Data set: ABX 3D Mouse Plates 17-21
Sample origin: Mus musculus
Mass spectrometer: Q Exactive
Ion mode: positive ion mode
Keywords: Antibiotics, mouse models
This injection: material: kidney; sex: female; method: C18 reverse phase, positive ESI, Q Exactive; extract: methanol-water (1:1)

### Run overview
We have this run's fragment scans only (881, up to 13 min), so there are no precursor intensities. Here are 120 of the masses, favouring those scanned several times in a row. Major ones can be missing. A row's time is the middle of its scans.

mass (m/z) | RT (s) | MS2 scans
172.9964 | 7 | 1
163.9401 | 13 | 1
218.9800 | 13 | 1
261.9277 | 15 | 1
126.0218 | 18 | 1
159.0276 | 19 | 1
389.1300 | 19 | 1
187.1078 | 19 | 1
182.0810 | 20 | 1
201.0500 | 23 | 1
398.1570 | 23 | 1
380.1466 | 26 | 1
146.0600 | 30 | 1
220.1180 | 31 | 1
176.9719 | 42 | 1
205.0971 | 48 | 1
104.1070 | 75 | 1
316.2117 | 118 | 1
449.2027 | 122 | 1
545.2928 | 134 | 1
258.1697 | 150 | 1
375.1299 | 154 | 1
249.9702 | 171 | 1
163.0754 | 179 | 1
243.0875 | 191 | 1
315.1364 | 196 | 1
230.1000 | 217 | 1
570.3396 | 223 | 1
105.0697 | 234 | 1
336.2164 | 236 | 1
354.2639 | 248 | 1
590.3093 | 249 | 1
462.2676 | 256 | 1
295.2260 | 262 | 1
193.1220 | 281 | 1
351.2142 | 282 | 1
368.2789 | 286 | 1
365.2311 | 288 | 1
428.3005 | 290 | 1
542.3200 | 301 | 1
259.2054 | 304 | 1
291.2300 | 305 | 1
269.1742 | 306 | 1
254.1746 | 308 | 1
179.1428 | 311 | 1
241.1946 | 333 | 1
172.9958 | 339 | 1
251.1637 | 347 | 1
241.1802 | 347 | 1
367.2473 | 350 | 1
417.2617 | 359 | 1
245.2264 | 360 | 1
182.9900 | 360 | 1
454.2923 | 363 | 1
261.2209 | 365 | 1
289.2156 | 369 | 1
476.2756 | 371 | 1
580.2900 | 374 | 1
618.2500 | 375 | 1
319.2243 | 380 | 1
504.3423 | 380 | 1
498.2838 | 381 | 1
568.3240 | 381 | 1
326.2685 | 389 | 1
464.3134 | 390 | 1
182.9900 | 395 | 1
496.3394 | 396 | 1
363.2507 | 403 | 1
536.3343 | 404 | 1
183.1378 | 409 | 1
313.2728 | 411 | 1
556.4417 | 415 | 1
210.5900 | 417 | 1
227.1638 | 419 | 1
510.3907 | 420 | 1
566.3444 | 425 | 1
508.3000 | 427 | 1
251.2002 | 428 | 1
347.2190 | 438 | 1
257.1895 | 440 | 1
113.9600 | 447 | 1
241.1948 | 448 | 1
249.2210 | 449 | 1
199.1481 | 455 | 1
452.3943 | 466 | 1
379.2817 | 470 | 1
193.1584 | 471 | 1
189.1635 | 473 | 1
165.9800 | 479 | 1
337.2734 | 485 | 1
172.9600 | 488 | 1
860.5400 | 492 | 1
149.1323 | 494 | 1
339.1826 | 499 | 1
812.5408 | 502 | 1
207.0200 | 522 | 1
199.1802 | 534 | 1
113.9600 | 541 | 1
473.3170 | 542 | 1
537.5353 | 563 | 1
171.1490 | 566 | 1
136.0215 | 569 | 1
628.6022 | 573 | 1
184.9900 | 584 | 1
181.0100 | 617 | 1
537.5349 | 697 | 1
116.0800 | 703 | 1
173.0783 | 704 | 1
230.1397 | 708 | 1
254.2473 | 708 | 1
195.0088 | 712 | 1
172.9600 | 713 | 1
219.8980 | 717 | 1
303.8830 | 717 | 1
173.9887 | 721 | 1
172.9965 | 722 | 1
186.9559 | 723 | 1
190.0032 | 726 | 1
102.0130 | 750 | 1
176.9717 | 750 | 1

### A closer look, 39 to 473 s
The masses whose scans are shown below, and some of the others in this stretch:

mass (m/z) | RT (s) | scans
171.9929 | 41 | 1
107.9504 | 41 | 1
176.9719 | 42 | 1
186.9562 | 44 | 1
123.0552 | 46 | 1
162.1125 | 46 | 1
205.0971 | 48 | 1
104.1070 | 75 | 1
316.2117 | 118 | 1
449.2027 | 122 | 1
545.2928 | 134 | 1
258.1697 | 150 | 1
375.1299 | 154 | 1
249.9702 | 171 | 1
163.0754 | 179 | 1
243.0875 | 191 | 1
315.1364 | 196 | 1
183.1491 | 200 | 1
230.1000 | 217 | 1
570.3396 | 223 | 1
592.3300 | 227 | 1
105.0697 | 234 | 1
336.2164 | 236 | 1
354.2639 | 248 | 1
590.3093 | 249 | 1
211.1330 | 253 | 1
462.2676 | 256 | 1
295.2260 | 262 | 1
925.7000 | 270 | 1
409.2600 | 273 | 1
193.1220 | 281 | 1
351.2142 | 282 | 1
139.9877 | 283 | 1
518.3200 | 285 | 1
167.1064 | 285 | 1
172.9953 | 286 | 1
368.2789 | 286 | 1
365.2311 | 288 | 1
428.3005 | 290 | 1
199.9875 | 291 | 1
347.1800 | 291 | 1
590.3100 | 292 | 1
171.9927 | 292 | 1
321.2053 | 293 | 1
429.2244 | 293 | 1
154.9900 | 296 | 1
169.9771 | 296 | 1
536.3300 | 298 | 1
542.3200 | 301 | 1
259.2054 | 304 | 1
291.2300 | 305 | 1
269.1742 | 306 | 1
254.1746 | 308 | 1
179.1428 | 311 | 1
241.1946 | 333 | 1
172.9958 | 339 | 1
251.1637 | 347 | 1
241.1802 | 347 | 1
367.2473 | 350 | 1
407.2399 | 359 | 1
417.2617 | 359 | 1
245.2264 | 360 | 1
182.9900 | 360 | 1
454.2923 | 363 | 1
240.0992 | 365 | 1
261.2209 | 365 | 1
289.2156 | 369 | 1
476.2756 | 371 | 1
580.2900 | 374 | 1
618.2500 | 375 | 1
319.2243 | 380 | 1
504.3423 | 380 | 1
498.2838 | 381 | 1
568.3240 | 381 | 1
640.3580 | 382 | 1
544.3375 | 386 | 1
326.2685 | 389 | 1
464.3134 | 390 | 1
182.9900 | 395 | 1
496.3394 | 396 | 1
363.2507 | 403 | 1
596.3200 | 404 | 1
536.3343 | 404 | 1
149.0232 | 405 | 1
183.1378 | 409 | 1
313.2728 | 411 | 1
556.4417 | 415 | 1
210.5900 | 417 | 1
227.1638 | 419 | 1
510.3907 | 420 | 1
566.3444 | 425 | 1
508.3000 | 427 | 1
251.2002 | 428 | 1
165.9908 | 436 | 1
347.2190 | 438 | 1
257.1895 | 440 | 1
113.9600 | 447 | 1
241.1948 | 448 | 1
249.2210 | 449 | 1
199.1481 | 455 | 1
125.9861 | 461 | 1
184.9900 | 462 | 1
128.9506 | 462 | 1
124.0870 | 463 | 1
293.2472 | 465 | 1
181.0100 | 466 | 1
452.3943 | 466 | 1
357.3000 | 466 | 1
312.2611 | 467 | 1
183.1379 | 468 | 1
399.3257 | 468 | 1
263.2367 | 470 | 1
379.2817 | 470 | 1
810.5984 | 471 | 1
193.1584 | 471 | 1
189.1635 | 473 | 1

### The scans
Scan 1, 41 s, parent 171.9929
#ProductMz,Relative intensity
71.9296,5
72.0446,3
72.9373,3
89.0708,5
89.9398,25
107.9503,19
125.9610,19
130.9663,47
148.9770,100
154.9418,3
Likely inorganic or metal-containing ion. Confidence 0.80.

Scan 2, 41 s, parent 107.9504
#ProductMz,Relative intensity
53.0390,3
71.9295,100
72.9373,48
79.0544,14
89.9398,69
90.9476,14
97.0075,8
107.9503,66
Likely inorganic or metal-containing ion. Confidence 0.80.

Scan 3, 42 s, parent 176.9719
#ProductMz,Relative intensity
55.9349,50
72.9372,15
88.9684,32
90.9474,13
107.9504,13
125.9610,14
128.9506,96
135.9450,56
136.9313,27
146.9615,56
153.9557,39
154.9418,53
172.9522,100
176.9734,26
Reads as iron adduct ion (FeC3H7NO4+). A better scan would help confirm this. Confidence 0.92.

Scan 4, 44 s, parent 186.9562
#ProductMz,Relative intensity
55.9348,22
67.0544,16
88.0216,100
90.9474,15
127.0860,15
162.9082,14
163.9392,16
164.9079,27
Likely inorganic or metal-containing ion. A better scan would help confirm this. Confidence 0.78.

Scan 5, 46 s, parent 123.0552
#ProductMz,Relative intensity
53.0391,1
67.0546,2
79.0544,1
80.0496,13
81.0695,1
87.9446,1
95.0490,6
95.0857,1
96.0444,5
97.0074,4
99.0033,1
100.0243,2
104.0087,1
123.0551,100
[M+H]+ of C6H6N2O; a weak lead is Nicotinamide, NC(=O)c1cccnc1 or something close to it. Confidence 0.66.
Fragment ions:
  53.0391 C4H5+ (loss of C2H2N2O)
  67.0546 C5H7+ (loss of CN2O)
  80.0496 C5H6N+ (loss of HNCO)
  96.0444 C5H6NO+ (loss of HCN)
  123.0551 precursor
Possible structures for C6H6N2O [M+H]+ (probability):
  0.40 Nicotinamide, NC(=O)c1cccnc1
  0.60 other

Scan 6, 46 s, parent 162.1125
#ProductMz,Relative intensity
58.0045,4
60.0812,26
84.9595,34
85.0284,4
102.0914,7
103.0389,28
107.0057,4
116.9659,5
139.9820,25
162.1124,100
Composition C7H16NO3+; not identified further. Confidence 1.00.
Fragment ions:
  60.0812 C3H10N+ (loss of C4H6O3)
  85.0284 C4H5O2+
  102.0914 C5H12NO+ (loss of C2H4O2)
  103.0389 C4H7O3+ (loss of C3H9N)
  162.1124 precursor

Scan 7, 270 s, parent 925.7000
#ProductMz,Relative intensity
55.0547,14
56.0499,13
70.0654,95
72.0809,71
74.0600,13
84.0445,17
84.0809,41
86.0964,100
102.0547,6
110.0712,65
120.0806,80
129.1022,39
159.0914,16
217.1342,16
Small ions: 159.0914 C10H11N2+, 129.1022 C6H13N2O+, 120.0806 C8H10N+, 110.0712 C5H8N3+, 102.0547 C4H8NO2+, 86.0964 C5H12N+, 84.0809 C5H10N+, 84.0445 C4H6NO+, 74.0600 C3H8NO+, 72.0809 C4H10N+, 70.0654 C4H8N+, 56.0499 C3H6N+, 55.0547 C4H7+. Often a marker: 159.0914 (tryptophan immonium), 120.0806 (phenylalanine immonium), 110.0712 (histidine immonium); isomers are possible.

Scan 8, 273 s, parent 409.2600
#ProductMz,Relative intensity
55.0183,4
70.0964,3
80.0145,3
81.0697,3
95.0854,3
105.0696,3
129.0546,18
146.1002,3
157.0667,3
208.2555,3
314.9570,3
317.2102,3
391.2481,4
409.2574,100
Small ions: 129.0546 C6H9O3+, 105.0696 C8H9+, 95.0854 C7H11+, 81.0697 C6H9+, 55.0183 C3H3O+.

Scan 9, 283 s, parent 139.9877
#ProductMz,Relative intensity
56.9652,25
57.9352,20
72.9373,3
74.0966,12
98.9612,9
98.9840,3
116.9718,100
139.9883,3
Likely inorganic or metal-containing ion. Confidence 0.80.

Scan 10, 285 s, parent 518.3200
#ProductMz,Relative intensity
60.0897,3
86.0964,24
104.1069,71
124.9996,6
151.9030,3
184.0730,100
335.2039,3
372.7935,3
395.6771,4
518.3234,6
Small ions: 104.1069 C5H14NO+, 86.0964 C5H12N+. Often a marker: 104.1069 (choline); isomers are possible.

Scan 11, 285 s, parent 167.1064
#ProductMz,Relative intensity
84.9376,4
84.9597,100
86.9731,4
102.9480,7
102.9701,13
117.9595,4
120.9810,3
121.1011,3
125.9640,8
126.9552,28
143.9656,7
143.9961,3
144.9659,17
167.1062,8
Tentative composition C10H15O2+. This spectrum alone may not be enough to confirm it. Much of the strong signal is not assigned to this ion.

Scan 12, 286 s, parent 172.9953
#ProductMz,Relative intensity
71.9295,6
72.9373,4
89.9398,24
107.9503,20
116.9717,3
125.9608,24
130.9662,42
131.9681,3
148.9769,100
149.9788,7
Likely inorganic or metal-containing ion. Confidence 0.80.

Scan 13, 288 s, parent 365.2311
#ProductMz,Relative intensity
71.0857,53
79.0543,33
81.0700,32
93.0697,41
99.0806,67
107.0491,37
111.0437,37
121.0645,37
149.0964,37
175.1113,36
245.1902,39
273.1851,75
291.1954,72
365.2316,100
A weak lead: FA 20:5;O3 methyl ester, C21H32O5, [M+H]+. A better scan would help confirm this. Confidence 0.69.
Fragment ions:
  71.0857 C5H11+
  79.0543 C6H7+
  81.0700 C6H9+
  93.0697 C7H9+
  99.0806 C6H11O+
  107.0491 C7H7O+
  111.0437 C6H7O2+
  121.0645 C8H9O+
  149.0964 C10H13O+
  175.1113 C12H15O+ (loss of C9H18O4)
  245.1902 C17H25O+ (loss of C4H8O4)
  273.1851 C18H25O2+ (loss of C3H8O3)
  291.1954 C18H27O3+ (loss of C3H6O2)
  365.2316 precursor

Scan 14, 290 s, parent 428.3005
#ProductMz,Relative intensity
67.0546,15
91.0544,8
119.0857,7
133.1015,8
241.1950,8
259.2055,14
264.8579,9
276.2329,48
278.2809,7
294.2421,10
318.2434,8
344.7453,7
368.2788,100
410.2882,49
Tentative composition C23H42NO6+. Confidence 0.66.
Fragment ions:
  67.0546 C5H7+
  91.0544 C7H7+
  119.0857 C9H11+
  133.1015 C10H13+
  276.2329 C18H30NO+ (loss of C5H12O5)
  294.2421 C18H32NO2+ (loss of C5H10O4)
  318.2434 C20H32NO2+
  368.2788 C21H38NO4+ (loss of C2H4O2)

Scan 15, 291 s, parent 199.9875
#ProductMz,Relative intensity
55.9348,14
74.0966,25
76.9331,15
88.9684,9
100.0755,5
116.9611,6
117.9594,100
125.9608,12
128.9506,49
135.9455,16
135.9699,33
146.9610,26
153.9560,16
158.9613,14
Likely inorganic or metal-containing ion. Confidence 0.80.

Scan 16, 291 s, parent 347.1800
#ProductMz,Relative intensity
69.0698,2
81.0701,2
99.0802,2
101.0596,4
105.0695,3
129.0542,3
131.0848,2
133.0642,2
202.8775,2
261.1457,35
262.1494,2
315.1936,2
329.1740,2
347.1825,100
Small ions: 129.0542 C6H9O3+, 105.0695 C8H9+, 101.0596 C5H9O2+, 99.0802 C6H11O+, 81.0701 C6H9+, 69.0698 C5H9+.

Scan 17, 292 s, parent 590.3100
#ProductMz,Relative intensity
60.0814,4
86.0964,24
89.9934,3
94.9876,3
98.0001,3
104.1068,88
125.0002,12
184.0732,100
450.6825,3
Tentative composition C28H49NO10P+. Confidence 0.75.
Fragment ions:
  86.0964 C5H12N+
  104.1068 C5H14NO+
  125.0002 C2H6O4P+
  184.0732 C5H15NO4P+

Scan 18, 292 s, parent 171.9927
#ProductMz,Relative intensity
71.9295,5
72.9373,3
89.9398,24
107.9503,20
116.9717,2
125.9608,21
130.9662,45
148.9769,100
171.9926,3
Likely inorganic or metal-containing ion. Confidence 0.80.

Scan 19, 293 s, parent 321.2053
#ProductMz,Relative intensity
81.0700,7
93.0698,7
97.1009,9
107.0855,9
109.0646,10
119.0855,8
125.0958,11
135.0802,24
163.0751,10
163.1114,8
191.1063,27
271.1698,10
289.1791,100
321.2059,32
Ion C19H29O4+, likely [M+H]+ of C19H28O4; structure open. Confidence 0.87.
Fragment ions:
  81.0700 C6H9+
  93.0698 C7H9+
  97.1009 C7H13+
  107.0855 C8H11+
  109.0646 C7H9O+
  119.0855 C9H11+
  125.0958 C8H13O+ (loss of C11H16O3)
  135.0802 C9H11O+ (loss of C10H18O3)
  163.0751 C10H11O2+ (loss of C9H18O2)
  163.1114 C11H15O+ (loss of C8H14O3)
  191.1063 C12H15O2+ (loss of C7H14O2)
  271.1698 C18H23O2+
  289.1791 C18H25O3+ (loss of CH4O)
  321.2059 precursor
Possible structures for C19H28O4 [M+H]+ (probability):
  0.39 CCC1=C(C=CC(=O)CCCCCCCC(=O)OC)CCC1=O
  0.04 CCC(=O)C=CC1=C(CCCCCCCC(=O)OC)C(=O)CC1
  0.04 CCC=CC=C1C(=O)C=CC1(O)CCCCCCCC(=O)OC
  0.53 other

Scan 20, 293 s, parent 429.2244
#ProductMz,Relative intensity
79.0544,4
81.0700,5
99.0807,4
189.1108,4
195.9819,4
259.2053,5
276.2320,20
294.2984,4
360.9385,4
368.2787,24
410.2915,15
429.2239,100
Composition C23H34NaO6+; not identified further. A better scan would help confirm this.

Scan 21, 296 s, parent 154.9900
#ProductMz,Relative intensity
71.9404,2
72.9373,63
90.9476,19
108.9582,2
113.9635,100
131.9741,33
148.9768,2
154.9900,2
Likely inorganic or metal-containing ion. Confidence 0.80.

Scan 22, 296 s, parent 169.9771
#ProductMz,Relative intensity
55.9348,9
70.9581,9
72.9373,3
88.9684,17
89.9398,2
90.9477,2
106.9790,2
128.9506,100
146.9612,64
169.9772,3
Likely inorganic or metal-containing ion. Confidence 0.80.

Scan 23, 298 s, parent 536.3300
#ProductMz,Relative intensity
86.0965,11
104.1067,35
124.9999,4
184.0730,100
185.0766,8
Small ions: 104.1067 C5H14NO+, 86.0965 C5H12N+. Often a marker: 104.1067 (choline); isomers are possible.

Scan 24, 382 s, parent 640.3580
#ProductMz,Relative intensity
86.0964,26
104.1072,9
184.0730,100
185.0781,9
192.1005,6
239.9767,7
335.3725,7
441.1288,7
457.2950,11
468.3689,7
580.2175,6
Small ions: 104.1072 C5H14NO+, 86.0964 C5H12N+.

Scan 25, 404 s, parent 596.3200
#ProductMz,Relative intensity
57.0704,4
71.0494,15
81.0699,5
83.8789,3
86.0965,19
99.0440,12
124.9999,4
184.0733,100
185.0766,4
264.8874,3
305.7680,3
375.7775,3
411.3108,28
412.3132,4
A weak lead: PS 21:1;O, C27H50NO11P, [M+H]+. Confidence 0.51.
Fragment ions:
  57.0704 C4H9+
  71.0494 C4H7O+
  81.0699 C6H9+
  86.0965 C5H12N+
  99.0440 C5H7O2+
  124.9999 C2H6O4P+
  184.0733 C5H15NO4P+
  411.3108 C24H43O5+ (loss of C3H8NO6P)

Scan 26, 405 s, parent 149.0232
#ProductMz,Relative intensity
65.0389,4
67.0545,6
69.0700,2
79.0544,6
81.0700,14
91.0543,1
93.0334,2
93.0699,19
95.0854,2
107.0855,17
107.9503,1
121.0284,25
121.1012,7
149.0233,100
Composition C8H5O3+; not identified further.

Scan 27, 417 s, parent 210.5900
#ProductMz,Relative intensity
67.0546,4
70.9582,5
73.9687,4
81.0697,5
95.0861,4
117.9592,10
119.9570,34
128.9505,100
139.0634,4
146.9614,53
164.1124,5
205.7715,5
Likely inorganic or metal-containing ion. Confidence 0.65.

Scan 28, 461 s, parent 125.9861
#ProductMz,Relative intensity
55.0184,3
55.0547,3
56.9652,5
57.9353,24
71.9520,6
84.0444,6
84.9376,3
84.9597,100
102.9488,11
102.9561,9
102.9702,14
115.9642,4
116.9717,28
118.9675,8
Likely inorganic or metal-containing ion. Confidence 0.80.

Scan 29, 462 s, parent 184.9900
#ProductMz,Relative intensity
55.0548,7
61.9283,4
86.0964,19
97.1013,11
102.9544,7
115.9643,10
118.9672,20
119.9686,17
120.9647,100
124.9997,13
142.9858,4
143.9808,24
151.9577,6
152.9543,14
Likely inorganic or metal-containing ion. Confidence 0.80.

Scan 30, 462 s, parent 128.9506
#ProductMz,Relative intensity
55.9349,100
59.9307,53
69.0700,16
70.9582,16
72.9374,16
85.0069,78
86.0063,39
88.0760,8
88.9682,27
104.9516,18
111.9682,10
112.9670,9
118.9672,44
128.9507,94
Likely inorganic or metal-containing ion. Confidence 0.80.

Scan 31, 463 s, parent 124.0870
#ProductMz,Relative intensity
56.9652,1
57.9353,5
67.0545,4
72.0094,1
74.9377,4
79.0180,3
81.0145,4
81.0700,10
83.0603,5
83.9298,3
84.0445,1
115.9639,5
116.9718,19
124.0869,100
Ion C6H10N3+, likely [M+H]+ of C6H9N3; structure open.

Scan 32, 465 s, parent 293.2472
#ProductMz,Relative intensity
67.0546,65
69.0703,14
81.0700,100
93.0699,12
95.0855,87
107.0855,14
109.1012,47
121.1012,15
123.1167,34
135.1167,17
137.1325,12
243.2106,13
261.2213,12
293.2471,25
A weak lead: FA 18:3 methyl ester, C19H32O2, [M+H]+. Confidence 0.59.
Fragment ions:
  67.0546 C5H7+
  69.0703 C5H9+
  81.0700 C6H9+
  93.0699 C7H9+
  95.0855 C7H11+ (loss of C12H22O2)
  107.0855 C8H11+ (loss of C11H22O2)
  109.1012 C8H13+ (loss of C11H20O2)
  121.1012 C9H13+ (loss of C10H20O2)
  123.1167 C9H15+ (loss of C10H18O2)
  135.1167 C10H15+ (loss of C9H18O2)
  137.1325 C10H17+ (loss of C9H16O2)
  243.2106 C18H27+
  261.2213 C18H29O+ (loss of CH4O)
  293.2471 precursor

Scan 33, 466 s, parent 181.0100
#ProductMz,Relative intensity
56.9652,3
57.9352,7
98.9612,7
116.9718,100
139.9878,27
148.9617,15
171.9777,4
Likely inorganic or metal-containing ion. Confidence 0.80.

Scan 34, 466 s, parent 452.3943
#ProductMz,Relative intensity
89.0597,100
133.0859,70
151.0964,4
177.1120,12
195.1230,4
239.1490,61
[M+NH4]+ of C24H50O6; probably CCCCCCCCCCCCCCOCCOCCOCCOCCOCCO or a near isomer. Confidence 0.75. Class: Organooxygen compounds.
Fragment ions:
  151.0964 C6H15O4+
  239.1490 C10H23O6+

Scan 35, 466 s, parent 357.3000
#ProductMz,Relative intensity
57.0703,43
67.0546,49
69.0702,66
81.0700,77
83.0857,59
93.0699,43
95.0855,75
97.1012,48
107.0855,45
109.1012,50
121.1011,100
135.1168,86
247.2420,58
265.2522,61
A weak lead: MG 18:1, C21H40O4, [M+H]+. Confidence 0.51.
Fragment ions:
  57.0703 C4H9+
  67.0546 C5H7+
  69.0702 C5H9+
  81.0700 C6H9+
  83.0857 C6H11+
  93.0699 C7H9+
  95.0855 C7H11+
  97.1012 C7H13+
  107.0855 C8H11+
  109.1012 C8H13+
  121.1011 C9H13+
  135.1168 C10H15+
  247.2420 C18H31+
  265.2522 C18H33O+ (loss of C3H8O3)

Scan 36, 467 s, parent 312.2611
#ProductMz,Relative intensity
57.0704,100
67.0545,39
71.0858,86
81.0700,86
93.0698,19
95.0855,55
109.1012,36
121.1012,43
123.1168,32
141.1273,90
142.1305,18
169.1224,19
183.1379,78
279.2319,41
A weak lead: FA 18:2;O methyl ester, C19H34O3, [M+H]+. The selected precursor is its M+1 isotope peak. Confidence 0.66.

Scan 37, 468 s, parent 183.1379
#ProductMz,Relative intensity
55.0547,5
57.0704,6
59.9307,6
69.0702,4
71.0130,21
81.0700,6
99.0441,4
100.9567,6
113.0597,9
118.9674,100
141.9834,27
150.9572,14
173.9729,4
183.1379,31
Tentative composition C11H19O2+. Much of the strong signal is not assigned to this ion.

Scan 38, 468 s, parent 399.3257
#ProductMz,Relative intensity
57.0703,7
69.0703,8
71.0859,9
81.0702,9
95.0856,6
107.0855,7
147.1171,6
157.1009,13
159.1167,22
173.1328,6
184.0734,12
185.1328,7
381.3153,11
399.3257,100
Mass differences fit H2O to 381.3153. Small ions: 173.1328 C13H17+, 159.1167 C12H15+, 157.1009 C12H13+, 147.1171 C11H15+, 107.0855 C8H11+, 95.0856 C7H11+, 81.0702 C6H9+, 71.0859 C5H11+, 69.0703 C5H9+, 57.0703 C4H9+.

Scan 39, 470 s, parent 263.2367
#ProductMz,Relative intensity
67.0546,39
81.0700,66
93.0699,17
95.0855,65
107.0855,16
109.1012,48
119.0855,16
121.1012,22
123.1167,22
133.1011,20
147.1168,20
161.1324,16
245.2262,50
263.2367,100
Composition C18H31O+; not identified further. Confidence 1.00.
Fragment ions:
  67.0546 C5H7+ (loss of C13H24O)
  81.0700 C6H9+ (loss of C12H22O)
  93.0699 C7H9+ (loss of C11H22O)
  95.0855 C7H11+ (loss of C11H20O)
  107.0855 C8H11+ (loss of C10H20O)
  109.1012 C8H13+ (loss of C10H18O)
  119.0855 C9H11+ (loss of C9H20O)
  121.1012 C9H13+ (loss of C9H18O)
  123.1167 C9H15+ (loss of C9H16O)
  133.1011 C10H13+ (loss of C8H18O)
  147.1168 C11H15+ (loss of C7H16O)
  161.1324 C12H17+ (loss of C6H14O)
  245.2262 C18H29+ (loss of H2O)
  263.2367 precursor

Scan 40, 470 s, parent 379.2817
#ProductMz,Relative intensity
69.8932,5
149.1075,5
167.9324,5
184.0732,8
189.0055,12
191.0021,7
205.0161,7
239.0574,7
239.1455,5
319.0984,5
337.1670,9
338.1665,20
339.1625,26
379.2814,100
Comes out with scan 35, and the two masses fit one molecule, C21H40O4, as [M+H]+ there and [M+Na]+ here. That would make the ion C21H40NaO4+.

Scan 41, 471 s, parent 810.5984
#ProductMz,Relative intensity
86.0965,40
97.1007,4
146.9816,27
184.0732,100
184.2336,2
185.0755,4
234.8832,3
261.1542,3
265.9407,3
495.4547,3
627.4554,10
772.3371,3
Ion C46H85NO8P+, likely [M+H]+ of C46H84NO8P; structure open. Confidence 0.90.
Fragment ions:
  86.0965 C5H12N+
  184.0732 C5H15NO4P+

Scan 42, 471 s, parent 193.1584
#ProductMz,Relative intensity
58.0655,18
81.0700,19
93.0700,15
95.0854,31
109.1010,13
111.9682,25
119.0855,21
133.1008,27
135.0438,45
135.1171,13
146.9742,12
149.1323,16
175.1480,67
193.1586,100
Ion C13H21O+, likely [M+H]+ of C13H20O; structure open. Confidence 0.79.
Fragment ions:
  81.0700 C6H9+ (loss of C7H12O)
  93.0700 C7H9+ (loss of C6H12O)
  95.0854 C7H11+ (loss of C6H10O)
  109.1010 C8H13+ (loss of C5H8O)
  119.0855 C9H11+ (loss of C4H10O)
  133.1008 C10H13+ (loss of C3H8O)
  135.1171 C10H15+ (loss of C3H6O)
  149.1323 C11H17+ (loss of C2H4O)
  175.1480 C13H19+ (loss of H2O)
  193.1586 precursor

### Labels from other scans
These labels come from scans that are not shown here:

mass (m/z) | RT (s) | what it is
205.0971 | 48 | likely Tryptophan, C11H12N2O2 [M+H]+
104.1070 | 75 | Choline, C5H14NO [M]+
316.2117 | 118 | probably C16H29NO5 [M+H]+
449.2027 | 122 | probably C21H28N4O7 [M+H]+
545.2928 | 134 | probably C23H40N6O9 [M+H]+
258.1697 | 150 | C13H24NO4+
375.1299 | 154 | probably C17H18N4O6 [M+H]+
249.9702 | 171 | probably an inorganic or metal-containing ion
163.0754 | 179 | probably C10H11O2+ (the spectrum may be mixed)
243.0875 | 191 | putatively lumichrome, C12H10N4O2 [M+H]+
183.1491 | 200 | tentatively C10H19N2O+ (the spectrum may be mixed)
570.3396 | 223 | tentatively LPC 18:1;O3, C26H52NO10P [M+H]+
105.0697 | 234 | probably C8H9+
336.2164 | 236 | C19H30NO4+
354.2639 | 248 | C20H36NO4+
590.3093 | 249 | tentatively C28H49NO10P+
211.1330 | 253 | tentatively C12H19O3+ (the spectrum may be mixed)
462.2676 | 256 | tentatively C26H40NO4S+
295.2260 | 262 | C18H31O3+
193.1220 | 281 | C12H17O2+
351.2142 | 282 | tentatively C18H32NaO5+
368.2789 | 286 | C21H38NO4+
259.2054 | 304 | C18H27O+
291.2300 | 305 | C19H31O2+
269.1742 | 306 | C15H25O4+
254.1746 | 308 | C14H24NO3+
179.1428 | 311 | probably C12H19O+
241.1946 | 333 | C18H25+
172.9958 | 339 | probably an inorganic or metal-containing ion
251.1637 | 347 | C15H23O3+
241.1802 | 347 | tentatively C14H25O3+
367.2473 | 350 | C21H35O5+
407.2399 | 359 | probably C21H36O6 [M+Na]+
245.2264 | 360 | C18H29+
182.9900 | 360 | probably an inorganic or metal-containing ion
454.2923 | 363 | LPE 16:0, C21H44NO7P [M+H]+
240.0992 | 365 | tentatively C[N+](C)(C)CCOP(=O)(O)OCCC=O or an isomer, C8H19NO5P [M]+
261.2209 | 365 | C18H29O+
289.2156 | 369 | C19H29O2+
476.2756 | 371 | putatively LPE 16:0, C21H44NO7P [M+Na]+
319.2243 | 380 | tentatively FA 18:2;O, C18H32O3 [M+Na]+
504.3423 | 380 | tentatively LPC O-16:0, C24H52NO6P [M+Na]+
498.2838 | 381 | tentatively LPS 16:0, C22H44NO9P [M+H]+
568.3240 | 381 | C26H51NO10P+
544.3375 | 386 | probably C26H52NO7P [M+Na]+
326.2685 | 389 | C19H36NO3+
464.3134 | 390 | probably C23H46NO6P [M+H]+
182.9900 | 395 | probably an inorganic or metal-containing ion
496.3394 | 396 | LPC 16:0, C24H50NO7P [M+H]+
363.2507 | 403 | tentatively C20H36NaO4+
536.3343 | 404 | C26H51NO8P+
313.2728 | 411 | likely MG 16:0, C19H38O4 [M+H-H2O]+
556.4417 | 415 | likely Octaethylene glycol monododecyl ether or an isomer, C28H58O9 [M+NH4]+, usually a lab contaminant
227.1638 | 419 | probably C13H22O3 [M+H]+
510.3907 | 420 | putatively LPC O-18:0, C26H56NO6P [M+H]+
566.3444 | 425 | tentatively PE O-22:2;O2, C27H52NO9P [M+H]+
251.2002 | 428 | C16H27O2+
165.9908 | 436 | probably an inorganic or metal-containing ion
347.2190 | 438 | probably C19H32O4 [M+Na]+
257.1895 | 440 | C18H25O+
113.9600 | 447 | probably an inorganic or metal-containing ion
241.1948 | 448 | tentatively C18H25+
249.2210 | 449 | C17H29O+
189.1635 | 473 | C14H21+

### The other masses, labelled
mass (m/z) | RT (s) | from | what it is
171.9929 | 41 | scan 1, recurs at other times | probably an inorganic or metal-containing ion (perhaps background, or a peak's tail)
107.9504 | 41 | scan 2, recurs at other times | probably an inorganic or metal-containing ion (perhaps background, or a peak's tail)
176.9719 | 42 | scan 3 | probably an iron adduct ion
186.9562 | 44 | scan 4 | probably an inorganic or metal-containing ion
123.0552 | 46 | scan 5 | tentatively Nicotinamide or an isomer, C6H6N2O [M+H]+
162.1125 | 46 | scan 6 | C7H16NO3+
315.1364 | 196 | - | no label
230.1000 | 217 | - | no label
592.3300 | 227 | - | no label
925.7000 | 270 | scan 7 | no label
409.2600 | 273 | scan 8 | no label
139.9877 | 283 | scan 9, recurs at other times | probably an inorganic or metal-containing ion (perhaps background, or a peak's tail)
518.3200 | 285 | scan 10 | no label
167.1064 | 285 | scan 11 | tentatively C10H15O2+ (the spectrum may be mixed)
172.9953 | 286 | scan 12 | probably an inorganic or metal-containing ion
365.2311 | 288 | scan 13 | tentatively FA 20:5;O3 methyl ester, C21H32O5 [M+H]+
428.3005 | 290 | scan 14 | tentatively C23H42NO6+
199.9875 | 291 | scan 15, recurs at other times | probably an inorganic or metal-containing ion (perhaps background, or a peak's tail)
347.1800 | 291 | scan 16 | no label
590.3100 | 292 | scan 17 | tentatively C28H49NO10P+
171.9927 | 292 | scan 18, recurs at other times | probably an inorganic or metal-containing ion (perhaps background, or a peak's tail)
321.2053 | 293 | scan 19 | probably C19H28O4 [M+H]+
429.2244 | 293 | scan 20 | probably C23H34NaO6+
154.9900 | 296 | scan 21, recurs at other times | probably an inorganic or metal-containing ion (perhaps background, or a peak's tail)
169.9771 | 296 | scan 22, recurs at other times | probably an inorganic or metal-containing ion (perhaps background, or a peak's tail)
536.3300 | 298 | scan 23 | no label
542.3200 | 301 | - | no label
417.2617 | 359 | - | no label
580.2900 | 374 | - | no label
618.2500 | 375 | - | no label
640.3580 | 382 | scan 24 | no label
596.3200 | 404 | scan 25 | tentatively PS 21:1;O, C27H50NO11P [M+H]+
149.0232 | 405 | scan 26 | probably C8H5O3+
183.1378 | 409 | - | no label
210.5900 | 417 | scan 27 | probably an inorganic or metal-containing ion
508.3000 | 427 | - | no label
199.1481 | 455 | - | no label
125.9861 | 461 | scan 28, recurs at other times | probably an inorganic or metal-containing ion (perhaps background, or a peak's tail)
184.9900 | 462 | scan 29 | probably an inorganic or metal-containing ion
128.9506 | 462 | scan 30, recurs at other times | probably an inorganic or metal-containing ion (perhaps background, or a peak's tail)
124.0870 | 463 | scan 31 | probably C6H9N3 [M+H]+
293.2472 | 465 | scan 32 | tentatively FA 18:3 methyl ester, C19H32O2 [M+H]+
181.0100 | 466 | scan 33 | probably an inorganic or metal-containing ion
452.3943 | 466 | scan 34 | likely CCCCCCCCCCCCCCOCCOCCOCCOCCOCCO or an isomer, C24H50O6 [M+NH4]+, usually a lab contaminant
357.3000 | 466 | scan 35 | tentatively MG 18:1, C21H40O4 [M+H]+
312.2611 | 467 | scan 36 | perhaps an isotope peak of C19H35O3+
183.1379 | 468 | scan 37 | tentatively C11H19O2+ (the spectrum may be mixed)
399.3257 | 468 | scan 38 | no label
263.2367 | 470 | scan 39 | C18H31O+
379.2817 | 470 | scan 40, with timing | probably [M+Na]+ of the molecule that gives 357.3000 (tentatively MG 18:1)
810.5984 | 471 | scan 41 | probably C46H84NO8P [M+H]+
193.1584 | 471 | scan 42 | probably C13H20O [M+H]+

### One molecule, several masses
- At 466 s, 2 masses probably come from one molecule, tentatively MG 18:1 (C21H40O4): 357.3000 [M+H]+ and 379.2817 [M+Na]+.